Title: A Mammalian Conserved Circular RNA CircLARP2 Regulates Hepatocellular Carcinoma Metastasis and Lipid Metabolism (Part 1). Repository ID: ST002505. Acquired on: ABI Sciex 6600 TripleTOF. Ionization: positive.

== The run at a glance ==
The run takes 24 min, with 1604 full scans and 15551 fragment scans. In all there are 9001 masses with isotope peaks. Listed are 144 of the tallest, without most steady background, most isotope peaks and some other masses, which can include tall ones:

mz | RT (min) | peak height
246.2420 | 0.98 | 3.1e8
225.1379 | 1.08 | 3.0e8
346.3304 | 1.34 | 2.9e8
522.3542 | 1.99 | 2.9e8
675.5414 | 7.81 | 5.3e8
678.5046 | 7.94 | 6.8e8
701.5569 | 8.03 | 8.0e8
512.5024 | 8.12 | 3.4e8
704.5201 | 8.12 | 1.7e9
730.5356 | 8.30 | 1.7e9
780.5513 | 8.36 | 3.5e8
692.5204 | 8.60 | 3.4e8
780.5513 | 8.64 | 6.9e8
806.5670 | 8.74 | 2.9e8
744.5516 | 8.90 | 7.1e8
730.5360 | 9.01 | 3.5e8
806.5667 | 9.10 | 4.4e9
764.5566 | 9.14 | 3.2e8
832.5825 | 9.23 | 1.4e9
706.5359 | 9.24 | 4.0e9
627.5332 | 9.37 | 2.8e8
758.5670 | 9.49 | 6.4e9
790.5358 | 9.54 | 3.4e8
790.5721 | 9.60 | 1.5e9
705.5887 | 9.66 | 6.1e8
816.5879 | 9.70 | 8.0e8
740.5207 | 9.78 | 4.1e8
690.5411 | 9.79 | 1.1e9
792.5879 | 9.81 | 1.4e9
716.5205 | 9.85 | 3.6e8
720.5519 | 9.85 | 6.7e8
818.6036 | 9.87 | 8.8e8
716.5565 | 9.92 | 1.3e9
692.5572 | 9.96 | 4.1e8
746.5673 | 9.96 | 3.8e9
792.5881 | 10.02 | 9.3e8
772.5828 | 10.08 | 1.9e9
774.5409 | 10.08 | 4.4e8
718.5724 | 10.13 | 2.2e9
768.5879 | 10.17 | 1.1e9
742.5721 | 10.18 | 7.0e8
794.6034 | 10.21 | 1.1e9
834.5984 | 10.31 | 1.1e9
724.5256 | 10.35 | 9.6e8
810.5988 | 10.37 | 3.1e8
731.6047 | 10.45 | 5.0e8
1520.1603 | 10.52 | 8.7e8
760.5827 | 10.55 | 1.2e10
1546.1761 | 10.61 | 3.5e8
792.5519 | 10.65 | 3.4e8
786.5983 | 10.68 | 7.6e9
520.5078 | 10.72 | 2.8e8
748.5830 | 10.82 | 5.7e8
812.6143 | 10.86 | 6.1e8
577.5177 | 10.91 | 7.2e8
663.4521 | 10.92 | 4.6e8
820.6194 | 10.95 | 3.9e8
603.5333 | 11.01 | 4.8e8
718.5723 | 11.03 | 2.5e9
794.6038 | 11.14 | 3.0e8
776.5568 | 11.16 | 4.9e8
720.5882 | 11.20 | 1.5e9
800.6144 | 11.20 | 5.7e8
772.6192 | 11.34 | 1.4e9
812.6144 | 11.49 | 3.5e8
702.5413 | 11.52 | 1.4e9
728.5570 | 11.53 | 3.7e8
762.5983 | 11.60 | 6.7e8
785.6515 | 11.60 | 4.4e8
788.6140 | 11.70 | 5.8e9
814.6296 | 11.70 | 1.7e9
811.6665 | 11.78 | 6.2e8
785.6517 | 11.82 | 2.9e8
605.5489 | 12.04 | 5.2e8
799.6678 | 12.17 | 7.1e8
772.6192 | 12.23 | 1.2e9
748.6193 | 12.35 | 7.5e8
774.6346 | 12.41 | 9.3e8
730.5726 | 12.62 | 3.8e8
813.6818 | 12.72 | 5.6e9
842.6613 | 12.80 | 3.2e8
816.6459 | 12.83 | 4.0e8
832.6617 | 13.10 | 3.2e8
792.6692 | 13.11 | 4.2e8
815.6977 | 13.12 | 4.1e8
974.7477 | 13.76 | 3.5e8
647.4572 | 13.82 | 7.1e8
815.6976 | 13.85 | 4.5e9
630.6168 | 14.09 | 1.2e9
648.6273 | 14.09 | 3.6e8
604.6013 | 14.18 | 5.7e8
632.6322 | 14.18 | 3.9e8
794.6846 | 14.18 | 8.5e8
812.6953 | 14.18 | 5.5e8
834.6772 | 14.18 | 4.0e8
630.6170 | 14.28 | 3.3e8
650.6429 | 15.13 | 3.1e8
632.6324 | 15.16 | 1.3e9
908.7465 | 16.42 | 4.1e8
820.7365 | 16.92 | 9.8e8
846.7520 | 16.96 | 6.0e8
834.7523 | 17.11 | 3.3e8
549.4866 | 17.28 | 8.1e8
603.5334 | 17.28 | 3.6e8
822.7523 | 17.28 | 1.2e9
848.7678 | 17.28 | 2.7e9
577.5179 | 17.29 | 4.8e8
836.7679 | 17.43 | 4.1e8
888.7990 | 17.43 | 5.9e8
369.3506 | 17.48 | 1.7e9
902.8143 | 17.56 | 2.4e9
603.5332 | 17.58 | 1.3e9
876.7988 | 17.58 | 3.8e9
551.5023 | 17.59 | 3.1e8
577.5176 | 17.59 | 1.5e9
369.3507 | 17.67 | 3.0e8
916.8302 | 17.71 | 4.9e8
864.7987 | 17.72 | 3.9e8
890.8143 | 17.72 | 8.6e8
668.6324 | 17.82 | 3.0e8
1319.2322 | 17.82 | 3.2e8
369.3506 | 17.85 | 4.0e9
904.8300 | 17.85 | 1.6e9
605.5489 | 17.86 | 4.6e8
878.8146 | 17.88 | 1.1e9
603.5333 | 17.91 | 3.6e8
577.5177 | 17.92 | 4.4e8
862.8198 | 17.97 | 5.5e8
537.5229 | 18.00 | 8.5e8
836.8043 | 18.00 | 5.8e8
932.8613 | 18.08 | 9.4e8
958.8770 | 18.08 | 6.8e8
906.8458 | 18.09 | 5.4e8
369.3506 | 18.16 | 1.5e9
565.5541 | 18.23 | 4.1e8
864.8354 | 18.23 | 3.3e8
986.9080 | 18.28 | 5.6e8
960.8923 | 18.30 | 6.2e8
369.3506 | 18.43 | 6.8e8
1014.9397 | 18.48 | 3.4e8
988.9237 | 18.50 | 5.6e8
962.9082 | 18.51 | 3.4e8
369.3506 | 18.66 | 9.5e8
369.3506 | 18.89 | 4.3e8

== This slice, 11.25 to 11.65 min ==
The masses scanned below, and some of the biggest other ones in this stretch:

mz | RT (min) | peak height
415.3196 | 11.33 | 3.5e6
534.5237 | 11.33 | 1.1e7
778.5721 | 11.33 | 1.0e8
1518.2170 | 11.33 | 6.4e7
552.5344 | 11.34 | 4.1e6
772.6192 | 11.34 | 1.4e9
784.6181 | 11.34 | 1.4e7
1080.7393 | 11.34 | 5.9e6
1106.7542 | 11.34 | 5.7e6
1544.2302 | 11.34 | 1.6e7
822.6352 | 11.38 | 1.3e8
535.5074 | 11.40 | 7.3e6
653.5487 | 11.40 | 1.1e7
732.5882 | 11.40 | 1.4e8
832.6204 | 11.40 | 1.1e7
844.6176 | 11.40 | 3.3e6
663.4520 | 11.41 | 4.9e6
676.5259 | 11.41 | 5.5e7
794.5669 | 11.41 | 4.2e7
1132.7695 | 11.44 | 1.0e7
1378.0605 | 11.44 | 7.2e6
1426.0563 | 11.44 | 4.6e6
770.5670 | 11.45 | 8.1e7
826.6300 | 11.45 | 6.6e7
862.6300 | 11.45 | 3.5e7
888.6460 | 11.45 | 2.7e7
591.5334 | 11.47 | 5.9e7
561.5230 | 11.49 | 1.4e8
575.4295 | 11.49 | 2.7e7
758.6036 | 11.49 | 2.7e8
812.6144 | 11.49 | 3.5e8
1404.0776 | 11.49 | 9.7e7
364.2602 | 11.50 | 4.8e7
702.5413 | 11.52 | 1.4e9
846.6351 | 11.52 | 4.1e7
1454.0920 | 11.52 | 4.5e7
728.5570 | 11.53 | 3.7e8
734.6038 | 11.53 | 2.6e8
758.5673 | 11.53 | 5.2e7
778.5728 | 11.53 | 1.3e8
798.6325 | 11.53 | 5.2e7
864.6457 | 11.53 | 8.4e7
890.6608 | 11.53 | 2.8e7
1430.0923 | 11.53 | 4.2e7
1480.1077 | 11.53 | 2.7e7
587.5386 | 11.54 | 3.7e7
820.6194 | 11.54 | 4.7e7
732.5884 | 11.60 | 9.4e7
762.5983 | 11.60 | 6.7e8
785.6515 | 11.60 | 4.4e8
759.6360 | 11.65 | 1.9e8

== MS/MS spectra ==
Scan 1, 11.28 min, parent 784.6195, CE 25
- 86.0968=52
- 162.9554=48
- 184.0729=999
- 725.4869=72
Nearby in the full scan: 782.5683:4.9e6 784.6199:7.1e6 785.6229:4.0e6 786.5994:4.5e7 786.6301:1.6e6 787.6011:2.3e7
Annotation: The ion is C45H87NO7P+. Class: Glycerophospholipids. A better scan would help confirm this.
Fragment ions: 184.0729 = C5H15NO4P+; 86.0968 = C5H12N+

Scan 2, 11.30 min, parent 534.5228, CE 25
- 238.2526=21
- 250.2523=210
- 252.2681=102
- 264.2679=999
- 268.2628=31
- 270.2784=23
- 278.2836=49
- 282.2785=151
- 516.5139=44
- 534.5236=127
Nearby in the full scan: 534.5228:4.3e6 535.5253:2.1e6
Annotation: Fragments are those of a ceramide. Mass fits Cer 18:1;O2/17:0, C35H69NO3, as [M+H-H2O]+.
Fragment ions: 534.5236 = C35H68NO2+ (precursor); 516.5139 = C35H66NO+ (loss of H2O); 282.2785 = C18H36NO+; 278.2836 = C19H36N+; 264.2679 = C18H34N+; 252.2681 = C17H34N+; 250.2523 = C17H32N+

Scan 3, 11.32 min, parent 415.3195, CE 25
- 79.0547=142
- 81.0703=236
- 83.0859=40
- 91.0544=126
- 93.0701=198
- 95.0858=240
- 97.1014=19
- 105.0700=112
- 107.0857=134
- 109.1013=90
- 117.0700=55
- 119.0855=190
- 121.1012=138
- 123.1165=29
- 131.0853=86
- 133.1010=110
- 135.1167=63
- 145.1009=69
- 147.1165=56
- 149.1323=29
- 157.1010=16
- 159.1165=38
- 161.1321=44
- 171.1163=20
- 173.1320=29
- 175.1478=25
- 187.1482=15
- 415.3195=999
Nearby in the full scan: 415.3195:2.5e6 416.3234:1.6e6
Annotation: The ion is C27H43O3+.
Fragment ions: 415.3195 = C27H43O3+ (precursor); 187.1482 = C14H19+; 175.1478 = C13H19+; 173.1320 = C13H17+; 171.1163 = C13H15+; 161.1321 = C12H17+; 159.1165 = C12H15+; 157.1010 = C12H13+; 149.1323 = C11H17+; 147.1165 = C11H15+; 145.1009 = C11H13+; 135.1167 = C10H15+; 133.1010 = C10H13+; 131.0853 = C10H11+; 123.1165 = C9H15+; 121.1012 = C9H13+; 119.0855 = C9H11+; 117.0700 = C9H9+; 109.1013 = C8H13+; 107.0857 = C8H11+; 105.0700 = C8H9+; 97.1014 = C7H13+; 95.0858 = C7H11+; 93.0701 = C7H9+; 91.0544 = C7H7+; 83.0859 = C6H11+; 81.0703 = C6H9+; 79.0547 = C6H7+

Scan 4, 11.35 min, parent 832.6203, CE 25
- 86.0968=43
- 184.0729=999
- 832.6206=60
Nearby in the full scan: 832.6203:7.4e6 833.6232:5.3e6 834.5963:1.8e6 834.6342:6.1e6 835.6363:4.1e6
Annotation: Tentative composition C47H88NNaO7P+. This ion alone may not settle the call.
Fragment ions: 832.6206 = C47H88NNaO7P+ (precursor); 86.0968 = C5H12N+

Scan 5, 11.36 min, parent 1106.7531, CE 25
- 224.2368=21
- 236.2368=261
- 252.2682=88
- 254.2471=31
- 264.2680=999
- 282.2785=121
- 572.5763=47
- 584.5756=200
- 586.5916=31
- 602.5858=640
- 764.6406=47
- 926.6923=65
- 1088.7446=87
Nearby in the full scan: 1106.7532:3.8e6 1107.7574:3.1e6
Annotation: Likely formula C58H107NO18 ([M+H]+, ion C58H108NO18+). Class: Sphingolipids.
Fragment ions: 1088.7446 = C58H106NO17+ (loss of H2O); 926.6923 = C52H96NO12+; 764.6406 = C46H86NO7+; 282.2785 = C18H36NO+; 264.2680 = C18H34N+; 252.2682 = C17H34N+; 236.2368 = C16H30N+
Possible structures for C58H107NO18 [M+H]+ (probability): CCCCCCCCC=CCCCCCCCCCCCC(=O)NC(COC1OC(CO)C(OC2OC(CO)C(OC3OC(CO)C(O)C(O)C3O)C(O)C2O)C(O)C1O)C(O)C=CCCCCCCCCCCCCC (0.18); iGb3Cer d18:1/22:1, CCCCCCCCC=CCCCCCCCCCCCC(=O)NC(COC1OC(CO)C(OC2OC(CO)C(O)C(OC3OC(CO)C(O)C(O)C3O)C2O)C(O)C1O)C(O)C=CCCCCCCCCCCCCC (0.07); CCCCCCCCC=CCCCCCCCCCCCCCC(=O)NC(COC1OC(CO)C(OC2OC(CO)C(OC3OC(CO)C(O)C(O)C3O)C(O)C2O)C(O)C1O)C(O)C=CCCCCCCCCCCC (in silico) (0.03); something else (0.72)

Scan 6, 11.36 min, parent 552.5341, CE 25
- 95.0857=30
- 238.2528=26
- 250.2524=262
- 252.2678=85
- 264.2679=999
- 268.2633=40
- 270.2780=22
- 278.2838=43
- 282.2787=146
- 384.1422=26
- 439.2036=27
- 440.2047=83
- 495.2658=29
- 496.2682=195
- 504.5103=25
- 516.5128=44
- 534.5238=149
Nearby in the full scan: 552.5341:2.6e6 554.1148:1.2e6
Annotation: Appears at about the same time as scan 2, and the two masses fit one molecule, C35H69NO3, as [M+H-H2O]+ there and [M+H]+ here. Fragments are those of a ceramide. Mass fits Cer 18:1;O2/17:0, C35H69NO3, as [M+H]+. Double-bond positions are not determined.
Fragment ions: 534.5238 = C35H68NO2+ (loss of H2O); 516.5128 = C35H66NO+ (loss of 2 H2O); 282.2787 = C18H36NO+; 278.2838 = C19H36N+; 268.2633 = C17H34NO+; 264.2679 = C18H34N+; 252.2678 = C17H34N+; 250.2524 = C17H32N+

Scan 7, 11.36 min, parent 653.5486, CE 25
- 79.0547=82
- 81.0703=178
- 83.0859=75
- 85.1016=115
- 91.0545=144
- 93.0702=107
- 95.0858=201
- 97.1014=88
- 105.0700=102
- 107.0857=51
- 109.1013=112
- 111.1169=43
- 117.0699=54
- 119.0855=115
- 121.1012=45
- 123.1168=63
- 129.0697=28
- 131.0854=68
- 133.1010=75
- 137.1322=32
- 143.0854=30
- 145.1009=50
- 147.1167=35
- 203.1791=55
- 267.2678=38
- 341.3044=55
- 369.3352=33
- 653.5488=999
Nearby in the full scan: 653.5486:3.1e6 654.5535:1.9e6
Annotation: Tentative composition C43H73O4+. Class: Glycerolipids.
Fragment ions: 653.5488 = C43H73O4+ (precursor); 341.3044 = C21H41O3+; 267.2678 = C18H35O+; 203.1791 = C15H23+; 147.1167 = C11H15+; 145.1009 = C11H13+; 143.0854 = C11H11+; 137.1322 = C10H17+; 133.1010 = C10H13+; 131.0854 = C10H11+; 129.0697 = C10H9+; 123.1168 = C9H15+; 121.1012 = C9H13+; 119.0855 = C9H11+; 117.0699 = C9H9+; 111.1169 = C8H15+; 109.1013 = C8H13+; 107.0857 = C8H11+; 105.0700 = C8H9+; 97.1014 = C7H13+; 95.0858 = C7H11+; 93.0702 = C7H9+; 91.0545 = C7H7+; 85.1016 = C6H13+; 83.0859 = C6H11+; 81.0703 = C6H9+; 79.0547 = C6H7+

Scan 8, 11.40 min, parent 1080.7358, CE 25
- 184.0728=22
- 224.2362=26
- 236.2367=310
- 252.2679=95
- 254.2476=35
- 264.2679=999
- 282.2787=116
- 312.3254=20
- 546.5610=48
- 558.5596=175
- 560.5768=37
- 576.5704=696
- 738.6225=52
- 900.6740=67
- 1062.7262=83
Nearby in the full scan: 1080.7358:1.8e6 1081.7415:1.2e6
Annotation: Likely formula C56H105NO18 ([M+H]+, ion C56H106NO18+).
Fragment ions: 738.6225 = C44H84NO7+; 282.2787 = C18H36NO+; 264.2679 = C18H34N+; 252.2679 = C17H34N+; 236.2367 = C16H30N+
Possible structures for C56H105NO18 [M+H]+ (probability): iGb3Cer d18:1/20:0, CCCCCCCCCCCCCC=CC(O)C(COC1OC(CO)C(OC2OC(CO)C(O)C(OC3OC(CO)C(O)C(O)C3O)C2O)C(O)C1O)NC(=O)CCCCCCCCCCCCCCCCCCC (0.07); CCCCCCCCCCCCCC=CC(O)C(COC1OC(CO)C(OC2OC(CO)C(OC3OC(CO)C(O)C(O)C3O)C(O)C2O)C(O)C1O)NC(=O)CCCCCCCCCCCCCCCCCCC (0.06); CCCCCCCCCCCC=CC(O)C(COC1OC(CO)C(OC2OC(CO)C(OC3OC(CO)C(O)C(O)C3O)C(O)C2O)C(O)C1O)NC(=O)CCCCCCCCCCCCCCCCCCCCC (0.05); something else (0.82)

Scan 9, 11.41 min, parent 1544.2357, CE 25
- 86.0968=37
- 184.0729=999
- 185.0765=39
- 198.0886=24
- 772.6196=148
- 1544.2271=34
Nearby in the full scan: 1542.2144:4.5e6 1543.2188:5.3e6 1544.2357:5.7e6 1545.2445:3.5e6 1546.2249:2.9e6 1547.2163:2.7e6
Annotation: Probably PC O-36:2, C44H86NO7P, as [2M+H]+. This ion alone may not settle the call.
Fragment ions: 1544.2271 = C88H173N2O14P2+ (precursor); 184.0729 = C5H15NO4P+

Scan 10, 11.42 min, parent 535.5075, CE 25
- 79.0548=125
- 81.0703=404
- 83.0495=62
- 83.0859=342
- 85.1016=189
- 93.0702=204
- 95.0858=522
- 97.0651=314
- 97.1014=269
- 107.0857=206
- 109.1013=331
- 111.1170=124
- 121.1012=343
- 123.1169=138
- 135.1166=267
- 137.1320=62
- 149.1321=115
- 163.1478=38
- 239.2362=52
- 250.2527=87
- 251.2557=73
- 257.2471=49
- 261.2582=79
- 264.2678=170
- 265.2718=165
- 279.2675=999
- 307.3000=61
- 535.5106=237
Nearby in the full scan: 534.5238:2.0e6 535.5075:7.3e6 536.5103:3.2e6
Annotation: Precursor ion composition C35H67O3+; no structure assigned.
Fragment ions: 535.5106 = C35H67O3+ (precursor); 307.3000 = C21H39O+; 279.2675 = C19H35O+; 261.2582 = C19H33+; 257.2471 = C16H33O2+; 239.2362 = C16H31O+; 149.1321 = C11H17+; 137.1320 = C10H17+; 135.1166 = C10H15+; 123.1169 = C9H15+; 121.1012 = C9H13+; 111.1170 = C8H15+; 109.1013 = C8H13+; 107.0857 = C8H11+; 97.1014 = C7H13+; 97.0651 = C6H9O+; 95.0858 = C7H11+; 93.0702 = C7H9+; 85.1016 = C6H13+; 83.0859 = C6H11+; 83.0495 = C5H7O+; 81.0703 = C6H9+; 79.0548 = C6H7+

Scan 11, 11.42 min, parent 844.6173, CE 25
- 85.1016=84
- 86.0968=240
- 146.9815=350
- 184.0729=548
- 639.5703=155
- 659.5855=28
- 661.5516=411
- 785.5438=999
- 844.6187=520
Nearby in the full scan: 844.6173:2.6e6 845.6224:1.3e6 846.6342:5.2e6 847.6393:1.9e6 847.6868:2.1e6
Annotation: Likely formula C48H88NO7P ([M+Na]+, ion C48H88NNaO7P+).
Fragment ions: 844.6187 = C48H88NNaO7P+ (precursor); 785.5438 = C45H79NaO7P+ (loss of C3H9N); 146.9815 = C2H5NaO4P+; 86.0968 = C5H12N+; 85.1016 = C6H13+

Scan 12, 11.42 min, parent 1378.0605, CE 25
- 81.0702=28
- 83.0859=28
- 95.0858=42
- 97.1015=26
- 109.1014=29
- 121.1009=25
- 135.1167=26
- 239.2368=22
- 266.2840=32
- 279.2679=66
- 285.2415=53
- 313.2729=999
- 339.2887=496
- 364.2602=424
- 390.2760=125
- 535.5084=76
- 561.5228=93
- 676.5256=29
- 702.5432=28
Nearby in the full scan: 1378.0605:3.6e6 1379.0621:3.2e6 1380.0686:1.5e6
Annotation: Tentative composition C74H152N2NaO14P2+. This ion alone may not settle the call.
Fragment ions: 339.2887 = C21H39O3+; 279.2679 = C19H35O+; 95.0858 = C7H11+

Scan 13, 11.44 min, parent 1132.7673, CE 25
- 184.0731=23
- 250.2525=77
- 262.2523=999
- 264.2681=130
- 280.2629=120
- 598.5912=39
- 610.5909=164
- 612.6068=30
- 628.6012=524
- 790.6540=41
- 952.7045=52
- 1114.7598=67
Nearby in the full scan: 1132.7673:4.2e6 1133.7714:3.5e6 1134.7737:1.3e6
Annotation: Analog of Hex2Cer 42:3;O2; mass difference +162.0528, +C6H10O5. 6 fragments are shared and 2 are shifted. Formula C60H109NO18, [M+H]+. Likely change: a hexose added (glycoside). The link is tentative.
Fragment ions: 1114.7598 = C60H108NO17+ (loss of H2O); 280.2629 = C18H34NO+; 262.2523 = C18H32N+

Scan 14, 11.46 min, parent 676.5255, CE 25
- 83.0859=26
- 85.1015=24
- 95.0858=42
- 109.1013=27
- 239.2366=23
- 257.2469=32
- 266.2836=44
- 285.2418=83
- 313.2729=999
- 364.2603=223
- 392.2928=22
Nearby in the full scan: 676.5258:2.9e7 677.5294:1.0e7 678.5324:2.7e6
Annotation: The ion is C37H75NO7P+.

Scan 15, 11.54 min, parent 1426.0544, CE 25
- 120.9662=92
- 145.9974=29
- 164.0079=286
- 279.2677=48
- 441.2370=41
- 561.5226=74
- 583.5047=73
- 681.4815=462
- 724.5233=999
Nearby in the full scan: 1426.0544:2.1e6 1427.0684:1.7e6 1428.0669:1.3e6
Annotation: Tentative composition C78H152N2NaO14P2+. This ion alone may not settle the call. Some main peaks are unassigned, so the spectrum may be mixed.

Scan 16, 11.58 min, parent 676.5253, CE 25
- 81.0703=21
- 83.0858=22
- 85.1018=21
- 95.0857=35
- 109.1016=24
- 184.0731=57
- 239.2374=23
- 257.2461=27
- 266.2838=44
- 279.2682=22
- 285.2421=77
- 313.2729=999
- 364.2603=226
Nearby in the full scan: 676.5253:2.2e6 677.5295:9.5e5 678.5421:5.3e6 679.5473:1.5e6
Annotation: Likely formula C37H74NO7P ([M+H]+, ion C37H75NO7P+).
Fragment ions: 364.2603 = C18H39NO4P+; 313.2729 = C19H37O3+; 285.2421 = C17H33O3+; 266.2838 = C18H36N+; 184.0731 = C5H15NO4P+

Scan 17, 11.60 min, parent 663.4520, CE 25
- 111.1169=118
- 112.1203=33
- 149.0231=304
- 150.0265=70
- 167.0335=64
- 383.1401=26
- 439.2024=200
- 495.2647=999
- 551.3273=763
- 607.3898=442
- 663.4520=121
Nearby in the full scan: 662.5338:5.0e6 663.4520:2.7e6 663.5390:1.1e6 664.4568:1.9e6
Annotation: Neutral formula C42H63O4P ([M+H]+); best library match Tris(2,4-di-tert-butylphenyl)phosphate, SMILES CC(C)(C)c1ccc(OP(=O)(Oc2ccc(C(C)(C)C)cc2C(C)(C)C)Oc2ccc(C(C)(C)C)cc2C(C)(C)C)c(C(C)(C)C)c1.
Fragment ions: 663.4520 = C42H64O4P+ (precursor); 607.3898 = C38H56O4P+ (loss of C4H8); 551.3273 = C34H48O4P+; 495.2647 = C30H40O4P+; 439.2024 = C26H32O4P+; 383.1401 = C22H24O4P+

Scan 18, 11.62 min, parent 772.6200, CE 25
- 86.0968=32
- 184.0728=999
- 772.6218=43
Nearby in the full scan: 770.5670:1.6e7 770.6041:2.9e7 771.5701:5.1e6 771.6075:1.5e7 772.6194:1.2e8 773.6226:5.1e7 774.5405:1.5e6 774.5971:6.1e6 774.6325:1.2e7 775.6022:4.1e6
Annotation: This mass peaks at the same time as that of scan 9, and together they fit one molecule, C44H86NO7P, as [2M+H]+ there and [M+H]+ here. [M+H]+ of PC O-36:2, C44H86NO7P.
Fragment ions: 772.6218 = C44H87NO7P+ (precursor); 184.0728 = C5H15NO4P+

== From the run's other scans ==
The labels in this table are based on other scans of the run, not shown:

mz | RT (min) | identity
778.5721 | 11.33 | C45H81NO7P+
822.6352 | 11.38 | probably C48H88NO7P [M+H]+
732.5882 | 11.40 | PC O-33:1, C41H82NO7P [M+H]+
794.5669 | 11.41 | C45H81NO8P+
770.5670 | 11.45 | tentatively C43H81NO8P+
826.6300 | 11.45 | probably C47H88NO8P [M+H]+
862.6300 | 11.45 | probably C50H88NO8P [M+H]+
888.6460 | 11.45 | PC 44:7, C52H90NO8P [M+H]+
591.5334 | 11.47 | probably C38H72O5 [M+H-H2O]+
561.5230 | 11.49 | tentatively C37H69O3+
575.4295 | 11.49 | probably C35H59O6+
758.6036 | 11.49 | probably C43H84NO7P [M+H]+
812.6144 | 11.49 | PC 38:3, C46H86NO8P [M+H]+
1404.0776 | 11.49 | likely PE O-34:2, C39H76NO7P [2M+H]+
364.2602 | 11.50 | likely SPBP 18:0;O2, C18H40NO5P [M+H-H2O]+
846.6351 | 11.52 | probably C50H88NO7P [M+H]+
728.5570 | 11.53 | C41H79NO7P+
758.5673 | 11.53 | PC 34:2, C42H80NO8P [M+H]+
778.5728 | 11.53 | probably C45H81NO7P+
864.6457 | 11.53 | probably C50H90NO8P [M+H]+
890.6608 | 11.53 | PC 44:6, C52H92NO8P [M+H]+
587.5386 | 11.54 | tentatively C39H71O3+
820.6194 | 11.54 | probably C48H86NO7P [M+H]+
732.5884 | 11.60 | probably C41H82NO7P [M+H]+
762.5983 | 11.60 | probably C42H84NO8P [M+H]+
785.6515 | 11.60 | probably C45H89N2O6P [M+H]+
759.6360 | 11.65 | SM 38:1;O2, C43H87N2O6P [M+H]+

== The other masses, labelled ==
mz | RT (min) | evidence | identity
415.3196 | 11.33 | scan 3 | C27H43O3+
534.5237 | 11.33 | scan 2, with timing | probably [M+H-H2O]+ of the molecule that gives 552.5344 (Cer 18:1;O2/17:0)
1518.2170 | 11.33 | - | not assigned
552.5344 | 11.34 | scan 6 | Cer 18:1;O2/17:0, C35H69NO3 [M+H]+
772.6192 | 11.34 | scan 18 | PC O-36:2, C44H86NO7P [M+H]+
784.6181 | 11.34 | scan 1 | probably C45H87NO7P+
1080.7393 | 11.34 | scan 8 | probably C56H105NO18 [M+H]+
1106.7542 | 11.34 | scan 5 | probably C58H107NO18 [M+H]+
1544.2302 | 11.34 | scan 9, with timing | probably [2M+H]+ of the molecule that gives 772.6192 (PC O-36:2)
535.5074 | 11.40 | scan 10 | C35H67O3+
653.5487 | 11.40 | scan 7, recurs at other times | tentatively C43H73O4+ (perhaps background, or a peak's tail)
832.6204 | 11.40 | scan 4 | tentatively C47H88NNaO7P+
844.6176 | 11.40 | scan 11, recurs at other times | probably C48H88NO7P [M+Na]+ (perhaps background, or a peak's tail)
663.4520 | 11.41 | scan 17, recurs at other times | putatively Tris(2,4-di-tert-butylphenyl)phosphate, C42H63O4P [M+H]+, usually a lab contaminant (perhaps background, or a peak's tail)
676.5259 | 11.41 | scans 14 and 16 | probably C37H74NO7P [M+H]+
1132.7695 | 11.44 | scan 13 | probably C60H109NO18 [M+H]+
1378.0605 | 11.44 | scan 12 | tentatively C74H152N2NaO14P2+
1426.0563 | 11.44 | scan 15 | tentatively C78H152N2NaO14P2+ (the spectrum may be mixed)
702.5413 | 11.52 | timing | probably [M+H]+ of the molecule that gives 1404.0776 (likely PE O-34:2)
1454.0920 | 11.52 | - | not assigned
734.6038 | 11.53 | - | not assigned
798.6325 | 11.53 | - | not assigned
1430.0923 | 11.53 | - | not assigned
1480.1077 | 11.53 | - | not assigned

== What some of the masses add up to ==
- At 11.34 min, 2 masses probably come from one molecule, PC O-36:2 (C44H86NO7P): 772.6192 [M+H]+ and 1544.2302 [2M+H]+.
- At 11.34 min, 2 masses probably come from one molecule, Cer 18:1;O2/17:0 (C35H69NO3): 552.5344 [M+H]+ and 534.5237 [M+H-H2O]+.
- At 11.49 min, 2 masses probably come from one molecule, likely PE O-34:2 (C39H76NO7P): 1404.0776 [2M+H]+ and 702.5413 [M+H]+.